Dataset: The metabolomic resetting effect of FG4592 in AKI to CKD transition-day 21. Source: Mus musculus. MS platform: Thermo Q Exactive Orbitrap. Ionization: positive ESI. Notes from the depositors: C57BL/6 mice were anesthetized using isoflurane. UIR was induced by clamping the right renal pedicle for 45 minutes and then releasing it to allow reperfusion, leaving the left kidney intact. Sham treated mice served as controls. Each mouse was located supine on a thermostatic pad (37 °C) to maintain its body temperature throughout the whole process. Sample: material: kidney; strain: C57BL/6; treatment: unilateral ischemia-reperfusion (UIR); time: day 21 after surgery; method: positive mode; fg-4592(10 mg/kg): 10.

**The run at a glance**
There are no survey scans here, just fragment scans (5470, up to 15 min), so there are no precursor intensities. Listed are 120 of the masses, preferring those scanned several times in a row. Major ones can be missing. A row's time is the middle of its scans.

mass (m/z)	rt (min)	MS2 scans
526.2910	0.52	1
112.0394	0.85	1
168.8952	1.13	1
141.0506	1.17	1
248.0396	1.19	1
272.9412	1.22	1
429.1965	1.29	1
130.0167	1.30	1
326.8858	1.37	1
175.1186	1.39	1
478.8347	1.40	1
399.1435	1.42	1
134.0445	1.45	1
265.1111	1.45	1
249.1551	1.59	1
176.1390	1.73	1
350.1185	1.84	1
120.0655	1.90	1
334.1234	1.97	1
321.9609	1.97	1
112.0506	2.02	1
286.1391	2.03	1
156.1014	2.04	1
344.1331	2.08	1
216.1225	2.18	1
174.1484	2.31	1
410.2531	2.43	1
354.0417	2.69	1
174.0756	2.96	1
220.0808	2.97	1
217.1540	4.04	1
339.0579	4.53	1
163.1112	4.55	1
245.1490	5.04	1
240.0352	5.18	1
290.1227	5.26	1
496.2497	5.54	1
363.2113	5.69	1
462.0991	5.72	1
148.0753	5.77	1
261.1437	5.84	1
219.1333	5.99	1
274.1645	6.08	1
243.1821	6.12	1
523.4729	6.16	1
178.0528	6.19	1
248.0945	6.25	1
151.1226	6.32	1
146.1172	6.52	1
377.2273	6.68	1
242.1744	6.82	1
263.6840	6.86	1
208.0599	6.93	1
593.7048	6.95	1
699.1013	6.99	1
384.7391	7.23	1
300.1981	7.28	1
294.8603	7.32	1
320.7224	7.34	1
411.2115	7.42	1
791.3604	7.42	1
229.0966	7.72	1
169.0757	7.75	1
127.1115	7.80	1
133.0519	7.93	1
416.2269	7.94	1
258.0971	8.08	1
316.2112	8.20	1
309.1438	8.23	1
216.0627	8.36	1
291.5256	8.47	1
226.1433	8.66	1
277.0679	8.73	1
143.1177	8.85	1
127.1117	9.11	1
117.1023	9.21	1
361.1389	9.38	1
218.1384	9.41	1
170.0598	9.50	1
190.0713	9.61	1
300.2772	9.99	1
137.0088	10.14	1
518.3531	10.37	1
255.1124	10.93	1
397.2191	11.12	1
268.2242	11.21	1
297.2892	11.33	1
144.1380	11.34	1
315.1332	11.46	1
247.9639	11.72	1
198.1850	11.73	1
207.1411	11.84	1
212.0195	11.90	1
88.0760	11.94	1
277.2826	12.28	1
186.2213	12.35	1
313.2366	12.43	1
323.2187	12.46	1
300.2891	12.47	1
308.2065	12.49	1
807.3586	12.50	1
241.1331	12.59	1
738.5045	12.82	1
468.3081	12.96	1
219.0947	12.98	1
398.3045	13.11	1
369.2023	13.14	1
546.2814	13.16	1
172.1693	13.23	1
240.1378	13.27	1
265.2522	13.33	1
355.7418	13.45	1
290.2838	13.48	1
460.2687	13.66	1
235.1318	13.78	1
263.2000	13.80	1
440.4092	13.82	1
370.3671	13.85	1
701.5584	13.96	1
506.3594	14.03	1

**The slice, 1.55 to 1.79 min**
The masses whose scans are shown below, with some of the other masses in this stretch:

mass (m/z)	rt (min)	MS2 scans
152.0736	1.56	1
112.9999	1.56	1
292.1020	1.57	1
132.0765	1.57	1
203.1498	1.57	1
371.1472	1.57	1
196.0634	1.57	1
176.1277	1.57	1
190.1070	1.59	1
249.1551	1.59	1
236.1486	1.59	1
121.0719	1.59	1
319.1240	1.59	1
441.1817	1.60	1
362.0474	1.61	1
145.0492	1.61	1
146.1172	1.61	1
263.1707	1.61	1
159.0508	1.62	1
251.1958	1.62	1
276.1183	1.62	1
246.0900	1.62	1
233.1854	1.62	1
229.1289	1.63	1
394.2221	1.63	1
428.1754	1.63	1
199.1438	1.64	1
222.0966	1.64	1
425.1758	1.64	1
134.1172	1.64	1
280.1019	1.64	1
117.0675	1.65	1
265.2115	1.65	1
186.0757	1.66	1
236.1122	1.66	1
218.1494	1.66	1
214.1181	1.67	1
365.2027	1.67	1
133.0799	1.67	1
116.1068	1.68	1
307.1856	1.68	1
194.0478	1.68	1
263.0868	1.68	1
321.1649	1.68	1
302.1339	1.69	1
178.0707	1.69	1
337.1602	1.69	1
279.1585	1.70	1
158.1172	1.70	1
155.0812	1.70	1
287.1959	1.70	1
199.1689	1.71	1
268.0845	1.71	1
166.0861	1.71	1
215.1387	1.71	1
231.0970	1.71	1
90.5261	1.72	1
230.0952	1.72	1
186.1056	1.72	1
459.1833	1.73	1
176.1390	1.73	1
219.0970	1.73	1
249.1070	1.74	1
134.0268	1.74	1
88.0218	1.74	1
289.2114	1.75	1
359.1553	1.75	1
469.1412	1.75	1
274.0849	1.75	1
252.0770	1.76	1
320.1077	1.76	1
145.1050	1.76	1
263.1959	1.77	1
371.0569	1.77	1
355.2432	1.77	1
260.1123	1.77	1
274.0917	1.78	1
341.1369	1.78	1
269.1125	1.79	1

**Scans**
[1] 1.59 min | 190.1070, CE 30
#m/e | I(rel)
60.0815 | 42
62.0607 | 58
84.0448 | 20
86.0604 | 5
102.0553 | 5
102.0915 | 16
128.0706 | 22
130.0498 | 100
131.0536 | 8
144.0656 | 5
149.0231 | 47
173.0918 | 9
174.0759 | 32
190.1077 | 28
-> Composition C8H16NO4+; not identified further. (p = 0.99).
Assigned peaks:
- 190.1077 precursor
- 174.0759 C7H12NO4+ (loss of CH4)
- 144.0656 C6H10NO3+ (loss of C2H6O)
- 130.0498 C5H8NO3+ (loss of C3H8O)
- 128.0706 C6H10NO2+ (loss of C2H6O2)
- 102.0915 C5H12NO+ (loss of C3H4O3)
- 102.0553 C4H8NO2+ (loss of C4H8O2)
- 86.0604 C4H8NO+ (loss of C4H8O3)
- 84.0448 C4H6NO+ (loss of C4H10O3)
- 62.0607 C2H8NO+ (loss of C6H8O3)
- 60.0815 C3H10N+ (loss of C5H6O4)

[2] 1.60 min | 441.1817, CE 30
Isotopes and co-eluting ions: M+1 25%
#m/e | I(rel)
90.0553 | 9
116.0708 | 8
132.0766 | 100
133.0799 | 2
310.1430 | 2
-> Low-mass fragments fit 116.0708 C5H10NO2+, 90.0553 C3H8NO2+. No formula scored well. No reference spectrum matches.

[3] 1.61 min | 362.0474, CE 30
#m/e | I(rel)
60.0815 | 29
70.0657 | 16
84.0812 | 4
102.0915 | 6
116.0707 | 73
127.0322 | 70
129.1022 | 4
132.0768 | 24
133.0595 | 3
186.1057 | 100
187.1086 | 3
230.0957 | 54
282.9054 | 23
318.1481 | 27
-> Composition C11H17KNO10+; not identified further. Another ion of the same compound would help confirm this. Much of the strong signal is not assigned to this ion.

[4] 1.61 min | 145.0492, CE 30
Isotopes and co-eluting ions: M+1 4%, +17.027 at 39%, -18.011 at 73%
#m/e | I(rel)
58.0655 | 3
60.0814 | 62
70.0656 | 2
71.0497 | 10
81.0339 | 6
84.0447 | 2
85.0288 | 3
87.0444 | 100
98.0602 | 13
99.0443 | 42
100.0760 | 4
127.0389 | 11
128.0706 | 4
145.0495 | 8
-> Composition C6H9O4+; not identified further. (p = 1.00).
Assigned peaks:
- 145.0495 precursor
- 127.0389 C6H7O3+ (loss of H2O)
- 99.0443 C5H7O2+ (loss of CH2O2)
- 87.0444 C4H7O2+ (loss of C2H2O2)
- 81.0339 C5H5O+ (loss of CH2O2 + H2O)
- 71.0497 C4H7O+ (loss of C2H2O3)

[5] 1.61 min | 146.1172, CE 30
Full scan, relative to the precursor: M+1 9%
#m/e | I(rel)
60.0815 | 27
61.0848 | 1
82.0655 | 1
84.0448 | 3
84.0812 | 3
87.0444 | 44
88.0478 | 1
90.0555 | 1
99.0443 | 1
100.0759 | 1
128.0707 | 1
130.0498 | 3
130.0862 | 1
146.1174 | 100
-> Composition C7H16NO2+; not identified further. (p = 1.00).
Assigned peaks:
- 146.1174 precursor
- 87.0444 C4H7O2+ (loss of C3H9N)
- 84.0812 C5H10N+ (loss of C2H6O2)
- 84.0448 C4H6NO+
- 60.0815 C3H10N+ (loss of C4H6O2)

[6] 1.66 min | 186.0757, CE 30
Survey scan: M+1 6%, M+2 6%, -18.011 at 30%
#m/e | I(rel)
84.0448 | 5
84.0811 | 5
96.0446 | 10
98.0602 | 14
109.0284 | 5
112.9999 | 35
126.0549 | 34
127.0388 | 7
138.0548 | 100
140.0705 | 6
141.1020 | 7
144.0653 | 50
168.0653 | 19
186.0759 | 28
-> Composition C8H12NO4+; not identified further. (p = 1.00). Likely class: Organooxygen compounds. Possibly formed in the source.
Assigned peaks:
- 186.0759 precursor
- 168.0653 C8H10NO3+ (loss of H2O)
- 144.0653 C6H10NO3+ (loss of C2H2O)
- 140.0705 C7H10NO2+ (loss of CH2O2)
- 138.0548 C7H8NO2+ (loss of CH4O2)
- 127.0388 C6H7O3+ (loss of C2H5NO)
- 126.0549 C6H8NO2+ (loss of C2H4O2)
- 109.0284 C6H5O2+ (loss of C2H7NO2)
- 98.0602 C5H8NO+ (loss of C3H4O3)
- 96.0446 C5H6NO+ (loss of C3H6O3)
- 84.0811 C5H10N+ (loss of C3H2O4)
- 84.0448 C4H6NO+ (loss of C4H6O3)

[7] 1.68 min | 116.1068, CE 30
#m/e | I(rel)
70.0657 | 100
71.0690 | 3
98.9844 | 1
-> Composition C6H14NO+; not identified further. (p = 1.00).
Assigned peaks:
- 70.0657 C4H8N+ (loss of C2H6O)

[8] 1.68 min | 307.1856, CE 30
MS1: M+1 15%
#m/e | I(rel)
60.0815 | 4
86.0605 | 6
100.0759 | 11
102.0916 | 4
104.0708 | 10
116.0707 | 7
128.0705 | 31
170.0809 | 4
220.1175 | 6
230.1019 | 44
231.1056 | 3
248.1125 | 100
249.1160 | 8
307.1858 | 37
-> Losses from the precursor: C3H9N to 248.1125. Tentative formulas, best first: C13H27N2O6+, score 0.68. The first would be C13H26N2O6 as [M+H]+. Under C13H27N2O6+: fragment formulas: 248.1125 C10H18NO6+, 230.1019 C10H16NO5+, 220.1175 C9H18NO5+, 128.0705 C6H10NO2+, 116.0707 C5H10NO2+, 104.0708 C4H10NO2+, 100.0759 C5H10NO+, 86.0605 C4H8NO+, 60.0815 C3H10N+. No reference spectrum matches.

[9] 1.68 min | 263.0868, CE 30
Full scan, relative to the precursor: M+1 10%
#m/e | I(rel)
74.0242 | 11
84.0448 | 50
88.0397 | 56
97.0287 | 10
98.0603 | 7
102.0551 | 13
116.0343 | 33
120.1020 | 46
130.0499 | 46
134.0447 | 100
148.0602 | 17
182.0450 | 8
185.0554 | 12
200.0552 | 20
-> Tentatively Glutamylaspartate, NC(CCC(=O)NC(CC(=O)O)C(=O)O)C(=O)O (C9H14N2O7, [M+H]+). (p = 0.63). Likely class: Carboxylic acids and derivatives.
Assigned peaks:
- 200.0552 C8H10NO5+ (loss of CH5NO2)
- 185.0554 C7H9N2O4+ (loss of C2H6O3)
- 182.0450 C8H8NO4+
- 148.0602 C5H10NO4+ (loss of C4H5NO3)
- 134.0447 C4H8NO4+ (loss of C5H7NO3)
- 130.0499 C5H8NO3+ (loss of C4H7NO4)
- 116.0343 C4H6NO3+ (loss of C5H9NO4)
- 102.0551 C4H8NO2+ (loss of C5H7NO5)
- 98.0603 C5H8NO+ (loss of C4H7NO6)
- 97.0287 C5H5O2+ (loss of C4H10N2O5)
- 88.0397 C3H6NO2+ (loss of C6H9NO5)
- 84.0448 C4H6NO+ (loss of C5H9NO6)
- 74.0242 C2H4NO2+ (loss of C7H11NO5)
Chance of each structure for C9H14N2O7 [M+H]+:
- Glutamylaspartate, NC(CCC(=O)NC(CC(=O)O)C(=O)O)C(=O)O: 0.63
- not listed: 0.37

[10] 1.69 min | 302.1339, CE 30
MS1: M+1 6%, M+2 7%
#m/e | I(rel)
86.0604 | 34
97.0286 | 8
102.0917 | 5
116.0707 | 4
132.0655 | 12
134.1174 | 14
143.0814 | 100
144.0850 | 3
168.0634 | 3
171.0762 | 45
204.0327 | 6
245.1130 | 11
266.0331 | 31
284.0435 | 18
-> Tentatively NCC(=O)N1CC(O)CC1C(=O)N1CC(O)CC1C(=O)O or a related isomer (C12H19N3O6, [M+H]+). (p = 0.69). Likely class: Carboxylic acids and derivatives.
Assigned peaks:
- 245.1130 C10H17N2O5+ (loss of C2H3NO)
- 171.0762 C7H11N2O3+ (loss of C5H9NO3)
- 143.0814 C6H11N2O2+ (loss of C6H9NO4)
- 134.1174 C6H16NO2+ (loss of C6H4N2O4)
- 132.0655 C5H10NO3+ (loss of C7H10N2O3)
- 102.0917 C5H12NO+
- 97.0286 C5H5O2+
- 86.0604 C4H8NO+

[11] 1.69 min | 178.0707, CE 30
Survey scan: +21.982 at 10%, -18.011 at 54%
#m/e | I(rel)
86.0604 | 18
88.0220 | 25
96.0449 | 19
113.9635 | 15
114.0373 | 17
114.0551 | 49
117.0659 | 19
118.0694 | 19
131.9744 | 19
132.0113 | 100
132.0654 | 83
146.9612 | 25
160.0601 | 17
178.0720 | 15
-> Likely formula C6H11NO5 ([M+H]+, ion C6H12NO5+).

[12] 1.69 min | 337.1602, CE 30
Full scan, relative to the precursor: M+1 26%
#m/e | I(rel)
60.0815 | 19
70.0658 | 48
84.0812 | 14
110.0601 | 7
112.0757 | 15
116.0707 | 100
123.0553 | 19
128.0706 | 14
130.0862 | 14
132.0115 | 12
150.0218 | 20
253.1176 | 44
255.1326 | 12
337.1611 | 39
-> Ion formula probably C13H25N2O8+. (p = 0.51).
Assigned peaks:
- 337.1611 precursor
- 253.1176 C12H17N2O4+
- 130.0862 C6H12NO2+
- 128.0706 C6H10NO2+
- 123.0553 C6H7N2O+
- 116.0707 C5H10NO2+
- 112.0757 C6H10NO+
- 110.0601 C6H8NO+
- 84.0812 C5H10N+
- 70.0658 C4H8N+
- 60.0815 C3H10N+

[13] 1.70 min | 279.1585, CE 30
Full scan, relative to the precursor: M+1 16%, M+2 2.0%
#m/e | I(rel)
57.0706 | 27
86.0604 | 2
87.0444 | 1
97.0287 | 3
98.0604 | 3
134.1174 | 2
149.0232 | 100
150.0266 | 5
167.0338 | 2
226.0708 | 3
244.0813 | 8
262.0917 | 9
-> Tentatively Dibutyl phthalate, CCCCOC(=O)c1ccccc1C(=O)OCCCC or a related isomer (C16H22O4, [M+H]+). (p = 0.54). Likely class: Benzene and substituted derivatives.
Assigned peaks:
- 149.0232 C8H5O3+ (loss of C8H18O)
- 57.0706 C4H9+

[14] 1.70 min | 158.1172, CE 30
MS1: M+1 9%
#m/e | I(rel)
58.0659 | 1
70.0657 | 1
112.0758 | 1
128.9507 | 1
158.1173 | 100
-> Composition C8H16NO2+; not identified further. (p = 0.99).
Assigned peaks:
- 158.1173 precursor
- 112.0758 C6H10NO+ (loss of C2H6O)
- 70.0657 C4H8N+ (loss of C4H8O2)
- 58.0659 C3H8N+ (loss of C5H8O2)

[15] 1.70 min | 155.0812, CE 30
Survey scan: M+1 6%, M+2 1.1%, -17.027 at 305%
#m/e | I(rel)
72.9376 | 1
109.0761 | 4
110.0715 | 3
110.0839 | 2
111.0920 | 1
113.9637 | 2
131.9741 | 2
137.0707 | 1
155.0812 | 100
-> Composition C7H11N2O2+; not identified further. (p = 1.00).
Assigned peaks:
- 155.0812 precursor
- 137.0707 C7H9N2O+ (loss of H2O)
- 111.0920 C6H11N2+ (loss of CO2)
- 109.0761 C6H9N2+ (loss of CH2O2)
Chance of each structure for C7H10N2O2 [M+H]+:
- 2-(3,5-dimethylimidazol-4-yl)acetic acid, Cc1ncn(C)c1CC(=O)O: 0.07
- 2-(1,3-dimethylimidazol-1-ium-4-yl)acetate, Cn1cc(CC(=O)[O-])[n+](C)c1: 0.03
- not listed: 0.90

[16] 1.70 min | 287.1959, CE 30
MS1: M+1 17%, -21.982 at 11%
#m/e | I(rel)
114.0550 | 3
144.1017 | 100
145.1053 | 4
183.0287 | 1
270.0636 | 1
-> Composition C14H27N2O4+; not identified further. (p = 0.98). Likely class: Carboxylic acids and derivatives.
Assigned peaks:
- 144.1017 C7H14NO2+ (loss of C7H13NO2)

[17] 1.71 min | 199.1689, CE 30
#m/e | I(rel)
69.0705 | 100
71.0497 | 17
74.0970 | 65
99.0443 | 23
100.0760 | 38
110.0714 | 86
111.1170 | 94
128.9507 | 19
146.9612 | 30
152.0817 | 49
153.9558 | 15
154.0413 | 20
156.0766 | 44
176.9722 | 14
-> Composition C12H23O2+; not identified further. The spectrum may be mixed.

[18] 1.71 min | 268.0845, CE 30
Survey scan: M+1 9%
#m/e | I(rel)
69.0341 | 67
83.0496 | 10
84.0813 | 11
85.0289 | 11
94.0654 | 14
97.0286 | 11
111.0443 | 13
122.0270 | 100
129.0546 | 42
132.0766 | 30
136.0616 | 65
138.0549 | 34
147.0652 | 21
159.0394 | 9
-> Losses from the precursor: C6H10O4 to 122.0270. Low-mass fragments fit 138.0549 C7H8NO2+, 136.0616 C5H6N5+, 129.0546 C6H9O3+, 111.0443 C6H7O2+, 97.0286 C5H5O2+, 94.0654 C6H8N+, 85.0289 C4H5O2+, 84.0813 C5H10N+, 83.0496 C5H7O+, 69.0341 C4H5O+. Often a marker: 136.0616 (protonated adenine); isomers are possible. No formula scored well. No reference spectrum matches.

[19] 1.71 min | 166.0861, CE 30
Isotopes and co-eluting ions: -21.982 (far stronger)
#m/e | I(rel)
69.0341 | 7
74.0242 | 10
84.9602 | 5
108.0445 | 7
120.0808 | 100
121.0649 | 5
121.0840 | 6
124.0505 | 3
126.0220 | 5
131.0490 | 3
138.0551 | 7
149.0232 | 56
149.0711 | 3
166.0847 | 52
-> Losses from the precursor: CH2O2 to 120.0808. Low-mass fragments fit 138.0551 C7H8NO2+, 120.0808 C8H10N+, 108.0445 C6H6NO+, 74.0242 C2H4NO2+, 69.0341 C4H5O+. Often a marker: 120.0808 (phenylalanine immonium); isomers are possible. No formula scored well. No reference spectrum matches.

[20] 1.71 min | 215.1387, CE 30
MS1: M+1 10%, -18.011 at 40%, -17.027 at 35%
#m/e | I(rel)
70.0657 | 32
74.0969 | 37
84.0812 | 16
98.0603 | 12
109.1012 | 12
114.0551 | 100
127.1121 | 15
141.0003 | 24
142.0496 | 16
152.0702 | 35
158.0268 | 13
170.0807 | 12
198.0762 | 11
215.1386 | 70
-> Likely formula C10H18N2O3 ([M+H]+, ion C10H19N2O3+). (p = 0.84).
Assigned peaks:
- 215.1386 precursor
- 170.0807 C8H12NO3+ (loss of C2H7N)
- 152.0702 C8H10NO2+
- 142.0496 C6H8NO3+ (loss of C4H11N)
- 127.1121 C8H15O+ (loss of C2H4N2O2)
- 114.0551 C5H8NO2+ (loss of C5H11NO)
- 109.1012 C8H13+ (loss of C2H6N2O3)
- 98.0603 C5H8NO+ (loss of C5H11NO2)
- 84.0812 C5H10N+ (loss of C5H9NO3)
- 74.0969 C4H12N+ (loss of C6H7NO3)
- 70.0657 C4H8N+ (loss of C6H11NO3)

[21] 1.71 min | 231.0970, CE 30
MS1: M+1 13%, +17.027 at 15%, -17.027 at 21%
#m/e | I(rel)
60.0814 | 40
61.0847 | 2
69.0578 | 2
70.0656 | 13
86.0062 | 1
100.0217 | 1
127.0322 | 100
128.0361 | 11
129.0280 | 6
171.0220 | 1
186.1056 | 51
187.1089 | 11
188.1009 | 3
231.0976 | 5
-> Ion formula probably C9H15N2O5+. Another ion of the same compound would help confirm this. Much of the strong signal is not assigned to this ion.

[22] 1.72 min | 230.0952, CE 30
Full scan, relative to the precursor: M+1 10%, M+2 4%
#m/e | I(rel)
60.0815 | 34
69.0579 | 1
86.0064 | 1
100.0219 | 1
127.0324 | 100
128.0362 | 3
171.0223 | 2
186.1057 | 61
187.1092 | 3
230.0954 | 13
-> Level 2: Ergothioneine | C9H15N3O2S | [M+H]+ | C[N+](C)(C)C(Cc1c[nH]c(=S)[nH]1)C(=O)[O-]. Belongs to Organic acids and derivatives / Carboxylic acids and derivatives.
Assigned peaks:
- 230.0954 precursor
- 186.1057 C8H16N3S+ (loss of CO2)
- 171.0223 C6H7N2O2S+ (loss of C3H9N)
- 127.0324 C5H7N2S+ (loss of C4H9NO2)
- 86.0064 C3H4NS+ (loss of C6H12N2O2)
- 60.0815 C3H10N+ protonated trimethylamine

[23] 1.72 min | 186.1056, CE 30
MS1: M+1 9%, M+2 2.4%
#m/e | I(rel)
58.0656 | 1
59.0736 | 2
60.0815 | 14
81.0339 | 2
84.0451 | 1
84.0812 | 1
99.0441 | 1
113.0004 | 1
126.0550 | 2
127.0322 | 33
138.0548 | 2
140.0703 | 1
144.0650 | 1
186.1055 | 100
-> Composition C8H16N3S+; not identified further. Possibly formed in the source. (p = 1.00).
Assigned peaks:
- 186.1055 precursor
- 127.0322 C5H7N2S+ (loss of C3H9N)
- 60.0815 C3H10N+ (loss of C5H6N2S)
- 58.0656 C3H8N+ (loss of C5H8N2S)

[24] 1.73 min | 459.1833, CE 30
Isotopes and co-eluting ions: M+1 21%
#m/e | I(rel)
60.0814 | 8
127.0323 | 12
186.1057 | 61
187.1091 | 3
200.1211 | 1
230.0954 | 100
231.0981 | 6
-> Appears at about the same time as scan 22, and together they fit one molecule, C9H15N3O2S, as [M+H]+ there and [2M+H]+ here. Tentatively Ergothioneine, C[N+](C)(C)C(Cc1cnc([S-])[nH]1)C(=O)O (C9H15N3O2S, [2M+H]+). (p = 0.70). Likely class: Carboxylic acids and derivatives. Another ion of the same compound would help confirm this.
Assigned peaks:
- 230.0954 C9H16N3O2S+
- 186.1057 C8H16N3S+
- 127.0323 C5H7N2S+
- 60.0814 C3H10N+

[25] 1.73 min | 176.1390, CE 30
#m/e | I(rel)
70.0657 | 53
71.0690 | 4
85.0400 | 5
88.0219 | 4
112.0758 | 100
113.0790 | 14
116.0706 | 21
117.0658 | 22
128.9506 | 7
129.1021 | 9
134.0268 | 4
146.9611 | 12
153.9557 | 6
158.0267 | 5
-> Composition C7H18N3O2+; not identified further. (p = 0.98).
Assigned peaks:
- 129.1021 C6H13N2O+ (loss of CH5NO)
- 117.0658 C4H9N2O2+ (loss of C3H9N)
- 116.0706 C5H10NO2+ (loss of C2H8N2)
- 112.0758 C6H10NO+
- 85.0400 C3H5N2O+
- 70.0657 C4H8N+ (loss of C3H10N2O2)

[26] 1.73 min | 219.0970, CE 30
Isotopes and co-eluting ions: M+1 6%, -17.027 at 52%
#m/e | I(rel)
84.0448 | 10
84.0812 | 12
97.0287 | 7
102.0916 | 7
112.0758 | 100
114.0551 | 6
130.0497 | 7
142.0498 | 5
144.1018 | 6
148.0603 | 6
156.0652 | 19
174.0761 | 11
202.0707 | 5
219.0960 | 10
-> Likely formula C8H14N2O5 ([M+H]+, ion C8H15N2O5+). (p = 0.91). Likely class: Carboxylic acids and derivatives.
Assigned peaks:
- 219.0960 precursor
- 202.0707 C8H12NO5+ (loss of NH3)
- 174.0761 C7H12NO4+ (loss of CH3NO)
- 156.0652 C7H10NO3+ (loss of CH5NO2)
- 148.0603 C5H10NO4+ (loss of C3H5NO)
- 144.1018 C7H14NO2+ (loss of CHNO3)
- 142.0498 C6H8NO3+ (loss of C2H7NO2)
- 130.0497 C5H8NO3+ (loss of C3H7NO2)
- 114.0551 C5H8NO2+ (loss of C3H7NO3)
- 112.0758 C6H10NO+ (loss of C2H5NO4)
- 102.0916 C5H12NO+ (loss of C3H3NO4)
- 97.0287 C5H5O2+ (loss of C3H10N2O3)
- 84.0812 C5H10N+ (loss of C3H5NO5)
- 84.0448 C4H6NO+ (loss of C4H9NO4)

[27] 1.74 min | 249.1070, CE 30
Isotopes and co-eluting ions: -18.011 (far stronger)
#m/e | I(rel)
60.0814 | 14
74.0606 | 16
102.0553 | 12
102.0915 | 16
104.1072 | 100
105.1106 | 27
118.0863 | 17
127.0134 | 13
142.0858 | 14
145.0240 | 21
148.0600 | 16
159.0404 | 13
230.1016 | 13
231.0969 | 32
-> Tentatively gamma-glutamylthreonine, CC(O)C(NC(=O)CCC(N)C(=O)O)C(=O)O (C9H16N2O6, [M+H]+). (p = 0.68). Likely class: Carboxylic acids and derivatives. A better scan would help confirm this.
Assigned peaks:
- 231.0969 C9H15N2O5+ (loss of H2O)
- 159.0404 C5H7N2O4+ (loss of C4H10O2)
- 148.0600 C5H10NO4+ (loss of C4H7NO2)
- 145.0240 C4H5N2O4+ (loss of C5H12O2)
- 142.0858 C7H12NO2+ (loss of C2H5NO4)
- 127.0134 C4H3N2O3+
- 118.0863 C5H12NO2+ (loss of C4H5NO4)
- 104.1072 C5H14NO+ (loss of C4H3NO5)
- 102.0915 C5H12NO+ (loss of C4H5NO5)
- 102.0553 C4H8NO2+ (loss of C5H9NO4)
- 74.0606 C3H8NO+ (loss of C6H9NO5)
- 60.0814 C3H10N+ (loss of C6H7NO6)
Chance of each structure for C9H16N2O6 [M+H]+:
- gamma-glutamylthreonine, CC(O)C(NC(=O)CCC(N)C(=O)O)C(=O)O: 0.68
- not listed: 0.32

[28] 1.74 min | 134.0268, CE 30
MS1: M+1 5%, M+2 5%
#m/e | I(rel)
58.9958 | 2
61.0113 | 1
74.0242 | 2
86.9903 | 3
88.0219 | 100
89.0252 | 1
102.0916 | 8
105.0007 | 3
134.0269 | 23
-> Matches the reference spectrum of Thiazolidine-4-carboxylic acid. Formula C4H7NO2S, ion [M+H]+, structure O=C(O)C1CSCN1. (Carboxylic acids and derivatives).
Assigned peaks:
- 134.0269 precursor
- 105.0007 C3H5O2S+ (loss of CH3N)
- 88.0219 C3H6NS+ (loss of CH2O2)
- 86.9903 C3H3OS+ (loss of CH5NO)
- 61.0113 C2H5S+ (loss of C2H3NO2)
- 58.9958 C2H3S+ (loss of C2H5NO2)

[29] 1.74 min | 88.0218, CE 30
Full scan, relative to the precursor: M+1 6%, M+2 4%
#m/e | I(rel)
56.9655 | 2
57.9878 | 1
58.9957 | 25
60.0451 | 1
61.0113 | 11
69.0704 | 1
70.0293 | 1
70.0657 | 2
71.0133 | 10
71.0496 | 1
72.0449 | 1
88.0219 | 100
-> Composition C3H6NS+; not identified further. Possibly formed in the source. (p = 1.00).
Assigned peaks:
- 88.0219 precursor
- 61.0113 C2H5S+ (loss of HCN)
- 58.9957 C2H3S+ (loss of CH3N)

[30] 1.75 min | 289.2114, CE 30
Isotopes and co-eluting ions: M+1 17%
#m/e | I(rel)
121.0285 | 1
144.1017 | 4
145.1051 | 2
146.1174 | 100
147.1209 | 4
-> Composition C14H29N2O4+; not identified further. (p = 0.98). Likely class: Carboxylic acids and derivatives.
Assigned peaks:
- 146.1174 C7H16NO2+ (loss of C7H13NO2)
- 144.1017 C7H14NO2+ (loss of C7H15NO2)

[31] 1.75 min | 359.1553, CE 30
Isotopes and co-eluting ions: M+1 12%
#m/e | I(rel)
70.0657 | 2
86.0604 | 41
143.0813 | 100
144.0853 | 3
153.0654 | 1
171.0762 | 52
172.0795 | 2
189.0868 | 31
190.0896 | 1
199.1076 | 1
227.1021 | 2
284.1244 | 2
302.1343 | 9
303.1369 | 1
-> Likely formula C14H22N4O7 ([M+H]+, ion C14H23N4O7+). (p = 1.00).
Assigned peaks:
- 302.1343 C12H20N3O6+ (loss of C2H3NO)
- 189.0868 C7H13N2O4+ (loss of C7H10N2O3)
- 171.0762 C7H11N2O3+ (loss of C7H12N2O4)
- 143.0813 C6H11N2O2+
- 86.0604 C4H8NO+
Chance of each structure for C14H22N4O7 [M+H]+:
- NCC(=O)N1CC(O)CC1C(=O)N1CC(O)CC1C(=O)NCC(=O)O (in silico): 0.17
- not listed: 0.83

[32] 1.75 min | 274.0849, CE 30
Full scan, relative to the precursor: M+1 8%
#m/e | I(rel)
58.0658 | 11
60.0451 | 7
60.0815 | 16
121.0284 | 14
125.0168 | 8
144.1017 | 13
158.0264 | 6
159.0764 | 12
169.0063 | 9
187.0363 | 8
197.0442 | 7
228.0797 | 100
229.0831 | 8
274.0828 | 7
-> Losses from the precursor: CH2O2 to 228.0797. Tentative formulas, best first: C10H16N3O4S+, score 0.80. The first would be C10H15N3O4S as [M+H]+. Under C10H16N3O4S+: peaks explained: 228.0797 C9H14N3O2S+, 169.0063 C6H5N2O2S+, 159.0764 C6H11N2O3+, 158.0264 C6H8NO2S+, 144.1017 C7H14NO2+, 125.0168 C5H5N2S+, 121.0284 C7H5O2+, 60.0815 C3H10N+, 60.0451 C2H6NO+, 58.0658 C3H8N+. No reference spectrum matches.

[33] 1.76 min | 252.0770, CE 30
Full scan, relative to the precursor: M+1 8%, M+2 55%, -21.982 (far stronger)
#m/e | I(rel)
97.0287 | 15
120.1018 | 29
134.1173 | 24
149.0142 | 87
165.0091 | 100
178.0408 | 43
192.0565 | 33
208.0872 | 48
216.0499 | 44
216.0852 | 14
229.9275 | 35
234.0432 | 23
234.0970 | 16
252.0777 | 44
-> Appears at about the same time as scan 22, and the two masses fit one molecule, C9H15N3O2S, as [M+H]+ there and [M+Na]+ here. So this ion is probably C9H15N3NaO2S+.
Assigned peaks:
- 252.0777 precursor
- 208.0872 C8H15N3NaS+ (loss of CO2)
- 192.0565 C7H11N3NaS+ (loss of C2H4O2)
- 178.0408 C6H9N3NaS+ (loss of C3H6O2)
- 165.0091 C5H6N2NaOS+ (loss of C4H9NO)
- 149.0142 C5H6N2NaS+ (loss of C4H9NO2)
- 120.1018 C5H14NO2+ (loss of C4HN2NaS)
- 97.0287 C5H5O2+ (loss of C4H10N3NaS)

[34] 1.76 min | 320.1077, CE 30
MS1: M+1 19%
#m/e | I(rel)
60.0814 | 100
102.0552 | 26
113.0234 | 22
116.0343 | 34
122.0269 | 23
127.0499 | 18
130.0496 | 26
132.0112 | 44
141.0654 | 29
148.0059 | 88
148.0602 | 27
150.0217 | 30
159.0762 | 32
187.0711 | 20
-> Likely formula C11H17N3O8 ([M+H]+, ion C11H18N3O8+). (p = 0.96).
Assigned peaks:
- 187.0711 C7H11N2O4+ (loss of C4H7NO4)
- 159.0762 C6H11N2O3+ (loss of C5H7NO5)
- 148.0602 C5H10NO4+ (loss of C6H8N2O4)
- 141.0654 C6H9N2O2+ (loss of C5H9NO6)
- 130.0496 C5H8NO3+ (loss of C6H10N2O5)
- 127.0499 C5H7N2O2+ (loss of C6H11NO6)
- 116.0343 C4H6NO3+
- 113.0234 C5H5O3+
- 102.0552 C4H8NO2+
- 60.0814 C3H10N+
Chance of each structure for C11H17N3O8 [M+H]+:
- Asp-Gly-Glu, NC(CC(=O)O)C(=O)NCC(=O)NC(CCC(=O)O)C(=O)O: 0.13
- not listed: 0.87

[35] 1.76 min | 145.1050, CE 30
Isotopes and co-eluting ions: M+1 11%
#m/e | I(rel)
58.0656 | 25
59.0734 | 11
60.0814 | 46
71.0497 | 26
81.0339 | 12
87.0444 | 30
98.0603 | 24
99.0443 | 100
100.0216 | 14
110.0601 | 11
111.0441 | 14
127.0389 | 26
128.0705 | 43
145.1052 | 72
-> Composition C7H14NO2+; not identified further. What was isolated is the M+1 isotope of that ion. (p = 0.96)

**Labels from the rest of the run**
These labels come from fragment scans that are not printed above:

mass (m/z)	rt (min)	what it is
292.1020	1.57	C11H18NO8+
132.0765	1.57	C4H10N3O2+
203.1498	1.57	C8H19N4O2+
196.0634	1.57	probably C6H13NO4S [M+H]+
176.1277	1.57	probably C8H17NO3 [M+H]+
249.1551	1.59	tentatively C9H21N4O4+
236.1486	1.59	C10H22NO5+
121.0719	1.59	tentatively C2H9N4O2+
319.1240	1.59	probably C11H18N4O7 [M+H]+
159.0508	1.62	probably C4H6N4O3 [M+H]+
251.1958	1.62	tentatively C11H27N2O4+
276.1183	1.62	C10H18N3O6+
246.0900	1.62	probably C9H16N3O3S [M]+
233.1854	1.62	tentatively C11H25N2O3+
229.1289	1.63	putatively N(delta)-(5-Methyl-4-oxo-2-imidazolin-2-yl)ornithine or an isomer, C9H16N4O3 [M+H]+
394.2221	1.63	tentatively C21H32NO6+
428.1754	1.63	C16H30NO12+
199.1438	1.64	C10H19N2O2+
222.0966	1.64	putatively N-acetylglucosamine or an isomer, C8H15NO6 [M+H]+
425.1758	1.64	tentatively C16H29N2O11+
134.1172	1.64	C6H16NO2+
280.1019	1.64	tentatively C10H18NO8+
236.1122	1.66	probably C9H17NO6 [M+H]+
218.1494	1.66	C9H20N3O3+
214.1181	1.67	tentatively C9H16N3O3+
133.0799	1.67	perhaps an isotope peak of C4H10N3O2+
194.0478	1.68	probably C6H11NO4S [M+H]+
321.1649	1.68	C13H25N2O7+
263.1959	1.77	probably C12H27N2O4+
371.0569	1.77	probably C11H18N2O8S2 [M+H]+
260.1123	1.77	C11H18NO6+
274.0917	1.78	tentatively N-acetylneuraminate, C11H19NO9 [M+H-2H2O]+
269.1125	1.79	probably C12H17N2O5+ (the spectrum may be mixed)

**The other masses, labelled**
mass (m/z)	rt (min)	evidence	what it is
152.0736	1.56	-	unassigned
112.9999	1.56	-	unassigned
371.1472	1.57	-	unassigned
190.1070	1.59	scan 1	C8H16NO4+
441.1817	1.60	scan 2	unassigned
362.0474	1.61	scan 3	probably C11H17KNO10+ (the spectrum may be mixed)
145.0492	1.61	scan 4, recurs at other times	C6H9O4+ (perhaps background, or a peak's tail)
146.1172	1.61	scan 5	C7H16NO2+
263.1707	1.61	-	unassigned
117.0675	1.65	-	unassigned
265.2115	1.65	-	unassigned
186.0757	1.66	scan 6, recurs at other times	C8H12NO4+ (perhaps background, or a peak's tail)
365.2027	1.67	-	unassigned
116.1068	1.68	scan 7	C6H14NO+
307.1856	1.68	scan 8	unassigned
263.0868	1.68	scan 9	tentatively Glutamylaspartate, C9H14N2O7 [M+H]+
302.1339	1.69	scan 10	tentatively NCC(=O)N1CC(O)CC1C(=O)N1CC(O)CC1C(=O)O or an isomer, C12H19N3O6 [M+H]+
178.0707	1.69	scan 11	probably C6H11NO5 [M+H]+
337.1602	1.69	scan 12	tentatively C13H25N2O8+
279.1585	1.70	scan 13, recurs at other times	tentatively Dibutyl phthalate or an isomer, C16H22O4 [M+H]+, usually a lab contaminant (perhaps background, or a peak's tail)
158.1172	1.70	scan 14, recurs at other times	C8H16NO2+ (perhaps background, or a peak's tail)
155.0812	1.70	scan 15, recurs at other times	C7H11N2O2+ (perhaps background, or a peak's tail)
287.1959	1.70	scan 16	C14H27N2O4+
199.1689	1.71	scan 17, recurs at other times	probably C12H23O2+ (the spectrum may be mixed) (perhaps background, or a peak's tail)
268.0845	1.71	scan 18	unassigned
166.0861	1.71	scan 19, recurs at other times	unassigned (perhaps background, or a peak's tail)
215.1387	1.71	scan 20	probably C10H18N2O3 [M+H]+
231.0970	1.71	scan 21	tentatively C9H15N2O5+ (the spectrum may be mixed)
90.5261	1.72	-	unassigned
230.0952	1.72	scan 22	putatively Ergothioneine, C9H15N3O2S [M+H]+
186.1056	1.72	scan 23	C8H16N3S+
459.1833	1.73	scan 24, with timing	probably [2M+H]+ of the molecule that gives 230.0952 (putatively Ergothioneine)
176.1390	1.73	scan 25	C7H18N3O2+
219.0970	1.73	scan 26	probably C8H14N2O5 [M+H]+
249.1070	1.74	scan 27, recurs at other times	tentatively gamma-glutamylthreonine, C9H16N2O6 [M+H]+ (perhaps background, or a peak's tail)
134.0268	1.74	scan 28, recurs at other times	putatively Thiazolidine-4-carboxylic acid, C4H7NO2S [M+H]+ (perhaps background, or a peak's tail)
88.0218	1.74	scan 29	C3H6NS+
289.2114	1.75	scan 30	C14H29N2O4+
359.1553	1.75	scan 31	probably C14H22N4O7 [M+H]+
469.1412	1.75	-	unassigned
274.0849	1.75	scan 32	unassigned
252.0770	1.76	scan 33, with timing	probably [M+Na]+ of the molecule that gives 230.0952 (putatively Ergothioneine)
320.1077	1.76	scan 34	probably C11H17N3O8 [M+H]+
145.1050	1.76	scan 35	perhaps an isotope peak of C7H14NO2+
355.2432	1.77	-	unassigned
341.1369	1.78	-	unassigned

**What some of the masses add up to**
- At 1.72 min, 3 masses probably come from one molecule, putatively Ergothioneine (C9H15N3O2S): 230.0952 [M+H]+, 252.0770 [M+Na]+ and 459.1833 [2M+H]+.